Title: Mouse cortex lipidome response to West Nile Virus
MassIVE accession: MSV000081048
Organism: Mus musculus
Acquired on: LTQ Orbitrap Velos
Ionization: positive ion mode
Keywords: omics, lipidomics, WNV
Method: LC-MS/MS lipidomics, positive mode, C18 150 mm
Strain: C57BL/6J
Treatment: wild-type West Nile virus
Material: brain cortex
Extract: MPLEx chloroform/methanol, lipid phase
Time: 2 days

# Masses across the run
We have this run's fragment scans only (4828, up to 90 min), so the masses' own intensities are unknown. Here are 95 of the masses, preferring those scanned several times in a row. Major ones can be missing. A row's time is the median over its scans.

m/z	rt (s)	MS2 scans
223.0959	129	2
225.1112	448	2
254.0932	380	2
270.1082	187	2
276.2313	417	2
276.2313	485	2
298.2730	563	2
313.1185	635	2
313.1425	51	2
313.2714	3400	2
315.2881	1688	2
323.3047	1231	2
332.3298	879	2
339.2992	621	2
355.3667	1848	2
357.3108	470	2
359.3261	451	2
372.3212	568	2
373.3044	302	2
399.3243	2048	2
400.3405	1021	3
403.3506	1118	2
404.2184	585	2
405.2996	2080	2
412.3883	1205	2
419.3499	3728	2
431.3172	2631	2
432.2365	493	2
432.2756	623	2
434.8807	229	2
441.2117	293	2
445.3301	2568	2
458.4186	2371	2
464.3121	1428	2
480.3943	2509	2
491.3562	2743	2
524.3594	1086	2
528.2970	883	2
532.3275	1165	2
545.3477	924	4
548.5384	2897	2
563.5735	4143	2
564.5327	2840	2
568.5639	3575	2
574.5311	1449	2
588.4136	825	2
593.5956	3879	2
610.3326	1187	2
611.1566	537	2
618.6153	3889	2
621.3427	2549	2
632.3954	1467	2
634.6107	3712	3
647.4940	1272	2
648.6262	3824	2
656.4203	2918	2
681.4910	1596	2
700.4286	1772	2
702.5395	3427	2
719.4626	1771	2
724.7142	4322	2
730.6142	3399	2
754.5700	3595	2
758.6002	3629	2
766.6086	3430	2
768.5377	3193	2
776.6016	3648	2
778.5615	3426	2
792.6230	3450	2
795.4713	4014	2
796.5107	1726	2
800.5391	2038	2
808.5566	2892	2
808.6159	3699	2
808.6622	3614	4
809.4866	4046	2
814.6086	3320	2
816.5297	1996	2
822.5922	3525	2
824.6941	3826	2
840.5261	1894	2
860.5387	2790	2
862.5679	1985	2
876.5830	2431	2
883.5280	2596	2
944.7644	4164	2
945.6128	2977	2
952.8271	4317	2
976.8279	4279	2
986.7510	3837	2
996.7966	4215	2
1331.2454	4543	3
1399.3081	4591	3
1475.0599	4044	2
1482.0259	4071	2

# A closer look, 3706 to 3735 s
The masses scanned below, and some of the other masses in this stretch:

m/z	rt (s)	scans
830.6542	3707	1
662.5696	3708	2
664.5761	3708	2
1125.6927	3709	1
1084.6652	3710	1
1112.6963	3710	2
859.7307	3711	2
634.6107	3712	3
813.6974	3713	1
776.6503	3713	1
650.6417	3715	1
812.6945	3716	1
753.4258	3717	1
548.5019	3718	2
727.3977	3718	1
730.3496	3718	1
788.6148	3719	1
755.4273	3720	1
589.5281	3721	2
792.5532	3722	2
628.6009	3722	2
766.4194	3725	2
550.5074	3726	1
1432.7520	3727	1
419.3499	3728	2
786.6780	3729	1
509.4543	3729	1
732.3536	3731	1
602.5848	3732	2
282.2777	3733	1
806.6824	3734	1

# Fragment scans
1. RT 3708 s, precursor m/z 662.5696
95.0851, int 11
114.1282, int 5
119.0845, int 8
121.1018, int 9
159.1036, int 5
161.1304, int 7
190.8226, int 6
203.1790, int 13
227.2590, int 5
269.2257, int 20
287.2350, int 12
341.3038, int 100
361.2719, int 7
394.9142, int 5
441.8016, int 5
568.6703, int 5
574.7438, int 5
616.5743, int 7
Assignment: Tentative composition C41H76NO5+.
Peak assignments: m/z 95.0851 C7H11+ | m/z 119.0845 C9H11+ | m/z 121.1018 C9H13+ | m/z 203.1790 C15H23+ | m/z 269.2257 C20H29+ | m/z 341.3038 C21H41O3+ | m/z 361.2719 C23H37O3+

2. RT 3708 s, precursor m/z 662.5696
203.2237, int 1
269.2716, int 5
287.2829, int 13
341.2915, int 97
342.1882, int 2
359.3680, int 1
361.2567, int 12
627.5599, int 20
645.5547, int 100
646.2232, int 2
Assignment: The ion is C41H76NO5+. This scan alone may not settle the call.

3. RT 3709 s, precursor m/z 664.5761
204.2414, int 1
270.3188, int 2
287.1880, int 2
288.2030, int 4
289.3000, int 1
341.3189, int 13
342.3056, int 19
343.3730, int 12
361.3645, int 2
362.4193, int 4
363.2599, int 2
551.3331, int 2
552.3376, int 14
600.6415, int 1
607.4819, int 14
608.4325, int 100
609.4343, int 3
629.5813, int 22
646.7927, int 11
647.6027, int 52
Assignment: Tentative composition C41H76NO5+. What was isolated is the M+2 isotope of that ion.

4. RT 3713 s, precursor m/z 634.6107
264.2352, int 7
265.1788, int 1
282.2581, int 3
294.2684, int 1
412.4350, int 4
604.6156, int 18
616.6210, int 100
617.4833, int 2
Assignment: The ion is C41H80NO3+. This scan alone may not settle the call. Some main peaks are unassigned, so the spectrum may be mixed.

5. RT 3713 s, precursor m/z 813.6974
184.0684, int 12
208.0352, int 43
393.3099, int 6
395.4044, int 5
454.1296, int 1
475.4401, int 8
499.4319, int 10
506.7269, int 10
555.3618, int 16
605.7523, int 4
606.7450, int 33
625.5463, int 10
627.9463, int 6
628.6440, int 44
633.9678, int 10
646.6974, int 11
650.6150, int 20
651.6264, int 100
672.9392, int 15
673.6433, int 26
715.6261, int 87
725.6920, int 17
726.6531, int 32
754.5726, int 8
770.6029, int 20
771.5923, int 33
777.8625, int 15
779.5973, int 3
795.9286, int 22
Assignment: Tentative composition C48H94NO8+. What was isolated is the M+1 isotope of that ion.

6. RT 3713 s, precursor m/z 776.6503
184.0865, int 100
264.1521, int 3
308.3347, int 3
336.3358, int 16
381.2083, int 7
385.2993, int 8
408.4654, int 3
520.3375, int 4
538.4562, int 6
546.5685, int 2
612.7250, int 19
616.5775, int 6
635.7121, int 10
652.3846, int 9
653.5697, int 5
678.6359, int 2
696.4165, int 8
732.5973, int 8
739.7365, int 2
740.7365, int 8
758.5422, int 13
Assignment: Tentative composition C44H91NO7P+. This scan alone may not settle the call.
Peak assignments: m/z 538.4562 C29H65NO5P+ | m/z 616.5775 C37H79NO3P+

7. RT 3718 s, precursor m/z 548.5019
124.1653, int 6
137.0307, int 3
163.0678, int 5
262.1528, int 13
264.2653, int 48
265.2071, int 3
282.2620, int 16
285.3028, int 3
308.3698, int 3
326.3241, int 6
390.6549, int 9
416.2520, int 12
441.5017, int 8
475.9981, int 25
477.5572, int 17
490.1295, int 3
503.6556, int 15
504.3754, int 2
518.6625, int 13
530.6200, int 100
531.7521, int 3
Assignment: Tentative composition C35H66NO3+. This scan alone may not settle the call. Some main peaks are unassigned, so the spectrum may be mixed.

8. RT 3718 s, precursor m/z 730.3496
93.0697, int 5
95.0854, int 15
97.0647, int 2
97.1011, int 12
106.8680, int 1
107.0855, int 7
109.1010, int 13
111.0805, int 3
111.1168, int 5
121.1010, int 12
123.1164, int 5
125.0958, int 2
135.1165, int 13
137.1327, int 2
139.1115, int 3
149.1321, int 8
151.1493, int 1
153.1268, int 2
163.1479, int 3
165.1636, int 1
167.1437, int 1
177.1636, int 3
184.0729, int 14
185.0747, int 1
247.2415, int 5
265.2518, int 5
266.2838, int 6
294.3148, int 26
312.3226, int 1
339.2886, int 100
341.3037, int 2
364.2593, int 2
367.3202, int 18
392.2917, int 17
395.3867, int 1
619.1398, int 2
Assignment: Small ions: 149.1321 C11H17+, 135.1165 C10H15+, 123.1164 C9H15+, 121.1010 C9H13+, 109.1010 C8H13+, 107.0855 C8H11+, 97.1011 C7H13+, 95.0854 C7H11+.

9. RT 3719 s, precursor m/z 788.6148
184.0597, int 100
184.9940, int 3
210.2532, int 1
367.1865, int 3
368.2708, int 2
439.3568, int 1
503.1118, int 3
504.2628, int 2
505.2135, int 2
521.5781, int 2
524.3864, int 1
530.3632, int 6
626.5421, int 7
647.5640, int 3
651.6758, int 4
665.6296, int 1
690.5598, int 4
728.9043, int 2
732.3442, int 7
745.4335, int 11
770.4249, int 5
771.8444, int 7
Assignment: Tentatively the lipid PC 36:1 (C44H86NO8P, [M+H]+). This scan alone may not settle the call.
Peak assignments: m/z 184.0597 C8H10NO4+

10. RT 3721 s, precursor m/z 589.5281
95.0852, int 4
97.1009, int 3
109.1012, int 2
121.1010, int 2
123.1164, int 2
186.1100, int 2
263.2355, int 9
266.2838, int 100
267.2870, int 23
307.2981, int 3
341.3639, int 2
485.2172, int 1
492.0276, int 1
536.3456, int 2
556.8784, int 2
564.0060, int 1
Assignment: Tentative composition C37H69N2O3+. This ion alone may not settle the call.
Peak assignments: m/z 95.0852 C7H11+ | m/z 263.2355 C18H31O+ | m/z 266.2838 C18H36N+

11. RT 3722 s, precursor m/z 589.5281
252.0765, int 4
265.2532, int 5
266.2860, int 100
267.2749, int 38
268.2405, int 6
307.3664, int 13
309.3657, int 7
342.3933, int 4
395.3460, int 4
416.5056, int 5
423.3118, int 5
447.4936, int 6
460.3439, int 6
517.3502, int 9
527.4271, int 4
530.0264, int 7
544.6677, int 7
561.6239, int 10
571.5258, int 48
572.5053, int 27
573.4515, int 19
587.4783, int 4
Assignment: Tentative composition C37H69N2O3+. This ion alone may not settle the call.

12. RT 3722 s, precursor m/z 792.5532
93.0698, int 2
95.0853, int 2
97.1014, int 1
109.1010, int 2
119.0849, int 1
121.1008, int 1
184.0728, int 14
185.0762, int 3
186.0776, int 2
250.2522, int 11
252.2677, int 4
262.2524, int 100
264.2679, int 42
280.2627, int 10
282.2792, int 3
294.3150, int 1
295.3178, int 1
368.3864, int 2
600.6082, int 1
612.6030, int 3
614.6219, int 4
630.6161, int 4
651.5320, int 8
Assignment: Tentative composition C45H79NO8P+. This scan alone may not settle the call.
Peak assignments: m/z 184.0728 C5H15NO4P+ | m/z 250.2522 C17H32N+ | m/z 252.2677 C17H34N+ | m/z 262.2524 C18H32N+ | m/z 264.2679 C18H34N+ | m/z 280.2627 C18H34NO+

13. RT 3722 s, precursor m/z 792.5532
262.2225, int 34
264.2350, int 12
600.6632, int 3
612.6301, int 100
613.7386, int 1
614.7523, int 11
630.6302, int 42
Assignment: Tentative composition C45H79NO8P+. This scan alone may not settle the call. Some main peaks are unassigned, so the spectrum may be mixed.

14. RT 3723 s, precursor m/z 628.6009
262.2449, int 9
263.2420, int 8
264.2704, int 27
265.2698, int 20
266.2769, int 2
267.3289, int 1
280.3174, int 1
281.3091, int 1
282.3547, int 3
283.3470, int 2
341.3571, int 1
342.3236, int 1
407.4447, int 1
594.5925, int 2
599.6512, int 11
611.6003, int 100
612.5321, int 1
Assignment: Probably Cer 42:3;O2, C42H79NO3, as [M+H-H2O]+.
Peak assignments: m/z 611.6003 C42H77NO+•

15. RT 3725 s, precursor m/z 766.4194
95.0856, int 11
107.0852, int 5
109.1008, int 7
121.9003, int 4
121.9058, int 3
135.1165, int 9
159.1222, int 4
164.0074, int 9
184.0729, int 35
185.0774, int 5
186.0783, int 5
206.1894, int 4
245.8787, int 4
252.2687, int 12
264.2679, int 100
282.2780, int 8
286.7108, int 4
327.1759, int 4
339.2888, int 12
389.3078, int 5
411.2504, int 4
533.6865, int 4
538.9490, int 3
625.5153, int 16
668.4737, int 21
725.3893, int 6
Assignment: Small ions: 135.1165 C10H15+, 109.1008 C8H13+, 95.0856 C7H11+.

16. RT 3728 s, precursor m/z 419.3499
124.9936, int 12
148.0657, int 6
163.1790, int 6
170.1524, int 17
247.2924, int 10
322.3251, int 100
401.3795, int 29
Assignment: The ion is C27H47O3+. This scan alone may not settle the call.

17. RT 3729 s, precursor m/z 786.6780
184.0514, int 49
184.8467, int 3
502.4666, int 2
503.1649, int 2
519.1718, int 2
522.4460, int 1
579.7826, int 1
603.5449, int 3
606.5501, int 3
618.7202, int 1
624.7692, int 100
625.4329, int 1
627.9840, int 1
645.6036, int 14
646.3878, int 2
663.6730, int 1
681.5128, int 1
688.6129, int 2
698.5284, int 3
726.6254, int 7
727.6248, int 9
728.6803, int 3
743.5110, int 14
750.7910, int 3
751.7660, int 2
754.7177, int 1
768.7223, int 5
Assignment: Tentative composition C46H92NO8+. This scan alone may not settle the call. Some main peaks are unassigned, so the spectrum may be mixed.

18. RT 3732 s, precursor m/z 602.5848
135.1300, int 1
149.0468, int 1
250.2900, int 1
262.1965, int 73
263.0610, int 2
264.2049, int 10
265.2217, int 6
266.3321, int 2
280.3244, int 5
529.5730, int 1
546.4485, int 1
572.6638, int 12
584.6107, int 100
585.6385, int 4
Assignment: The ion is C40H76NO2+. This scan alone may not settle the call. Some main peaks are unassigned, so the spectrum may be mixed.

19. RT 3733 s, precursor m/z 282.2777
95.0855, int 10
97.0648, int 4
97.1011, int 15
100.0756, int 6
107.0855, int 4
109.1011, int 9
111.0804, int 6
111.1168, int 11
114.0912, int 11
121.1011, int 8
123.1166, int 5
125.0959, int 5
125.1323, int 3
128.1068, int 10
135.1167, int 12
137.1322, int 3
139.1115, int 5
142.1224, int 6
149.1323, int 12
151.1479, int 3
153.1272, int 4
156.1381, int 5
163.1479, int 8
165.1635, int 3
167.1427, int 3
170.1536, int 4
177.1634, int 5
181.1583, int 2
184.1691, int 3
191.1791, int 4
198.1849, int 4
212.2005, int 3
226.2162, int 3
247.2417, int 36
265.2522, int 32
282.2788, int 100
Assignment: Tentatively the lipid FA 18:1 amide (C18H35NO, [M+H]+).
Peak assignments: m/z 95.0855 C7H11+ | m/z 97.0648 C6H9O+ | m/z 97.1011 C7H13+ | m/z 100.0756 C5H10NO+ | m/z 107.0855 C8H11+ | m/z 109.1011 C8H13+ | m/z 111.0804 C7H11O+ | m/z 111.1168 C8H15+ | m/z 114.0912 C6H12NO+ | m/z 121.1011 C9H13+ | m/z 123.1166 C9H15+ | m/z 125.0959 C8H13O+ | m/z 125.1323 C9H17+ | m/z 128.1068 C7H14NO+ | m/z 135.1167 C10H15+ | m/z 137.1322 C10H17+ | m/z 139.1115 C9H15O+ | m/z 142.1224 C8H16NO+ | m/z 149.1323 C11H17+ | m/z 151.1479 C11H19+ | m/z 153.1272 C10H17O+ | m/z 156.1381 C9H18NO+ | m/z 165.1635 C12H21+ | m/z 167.1427 C11H19O+ | m/z 170.1536 C10H20NO+ | m/z 181.1583 C12H21O+ | m/z 184.1691 C11H22NO+ | m/z 198.1849 C12H24NO+ | m/z 212.2005 C13H26NO+ | m/z 226.2162 C14H28NO+ | m/z 247.2417 C18H31+ | m/z 265.2522 C18H33O+ | m/z 282.2788 C18H36NO+ precursor

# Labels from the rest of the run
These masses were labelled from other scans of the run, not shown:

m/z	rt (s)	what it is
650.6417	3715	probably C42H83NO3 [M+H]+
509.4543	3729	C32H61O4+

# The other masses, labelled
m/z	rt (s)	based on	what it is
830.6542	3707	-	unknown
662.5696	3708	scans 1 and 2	tentatively C41H76NO5+
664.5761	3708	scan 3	perhaps an isotope peak of C41H76NO5+
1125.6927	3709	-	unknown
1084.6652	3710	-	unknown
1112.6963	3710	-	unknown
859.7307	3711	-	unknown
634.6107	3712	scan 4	probably C41H80NO3+ (the spectrum may be mixed)
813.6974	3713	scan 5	perhaps an isotope peak of C48H94NO8+
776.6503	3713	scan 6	tentatively C44H91NO7P+
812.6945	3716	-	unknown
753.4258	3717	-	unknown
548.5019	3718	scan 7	tentatively C35H66NO3+ (the spectrum may be mixed)
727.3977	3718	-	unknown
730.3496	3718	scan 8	unknown
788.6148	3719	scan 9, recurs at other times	tentatively PC 36:1, C44H86NO8P [M+H]+ (perhaps background, or a peak's tail)
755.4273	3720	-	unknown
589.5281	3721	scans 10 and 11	tentatively C37H69N2O3+
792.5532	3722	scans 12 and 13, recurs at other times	tentatively C45H79NO8P+ (perhaps background, or a peak's tail)
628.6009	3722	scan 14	likely Cer 42:3;O2, C42H79NO3 [M+H-H2O]+
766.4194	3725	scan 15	unknown
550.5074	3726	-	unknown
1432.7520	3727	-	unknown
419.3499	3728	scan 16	probably C27H47O3+
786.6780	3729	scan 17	tentatively C46H92NO8+ (the spectrum may be mixed)
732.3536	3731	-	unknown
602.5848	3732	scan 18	probably C40H76NO2+ (the spectrum may be mixed)
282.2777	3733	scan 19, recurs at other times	tentatively FA 18:1 amide, C18H35NO [M+H]+, usually a lab contaminant (perhaps background, or a peak's tail)
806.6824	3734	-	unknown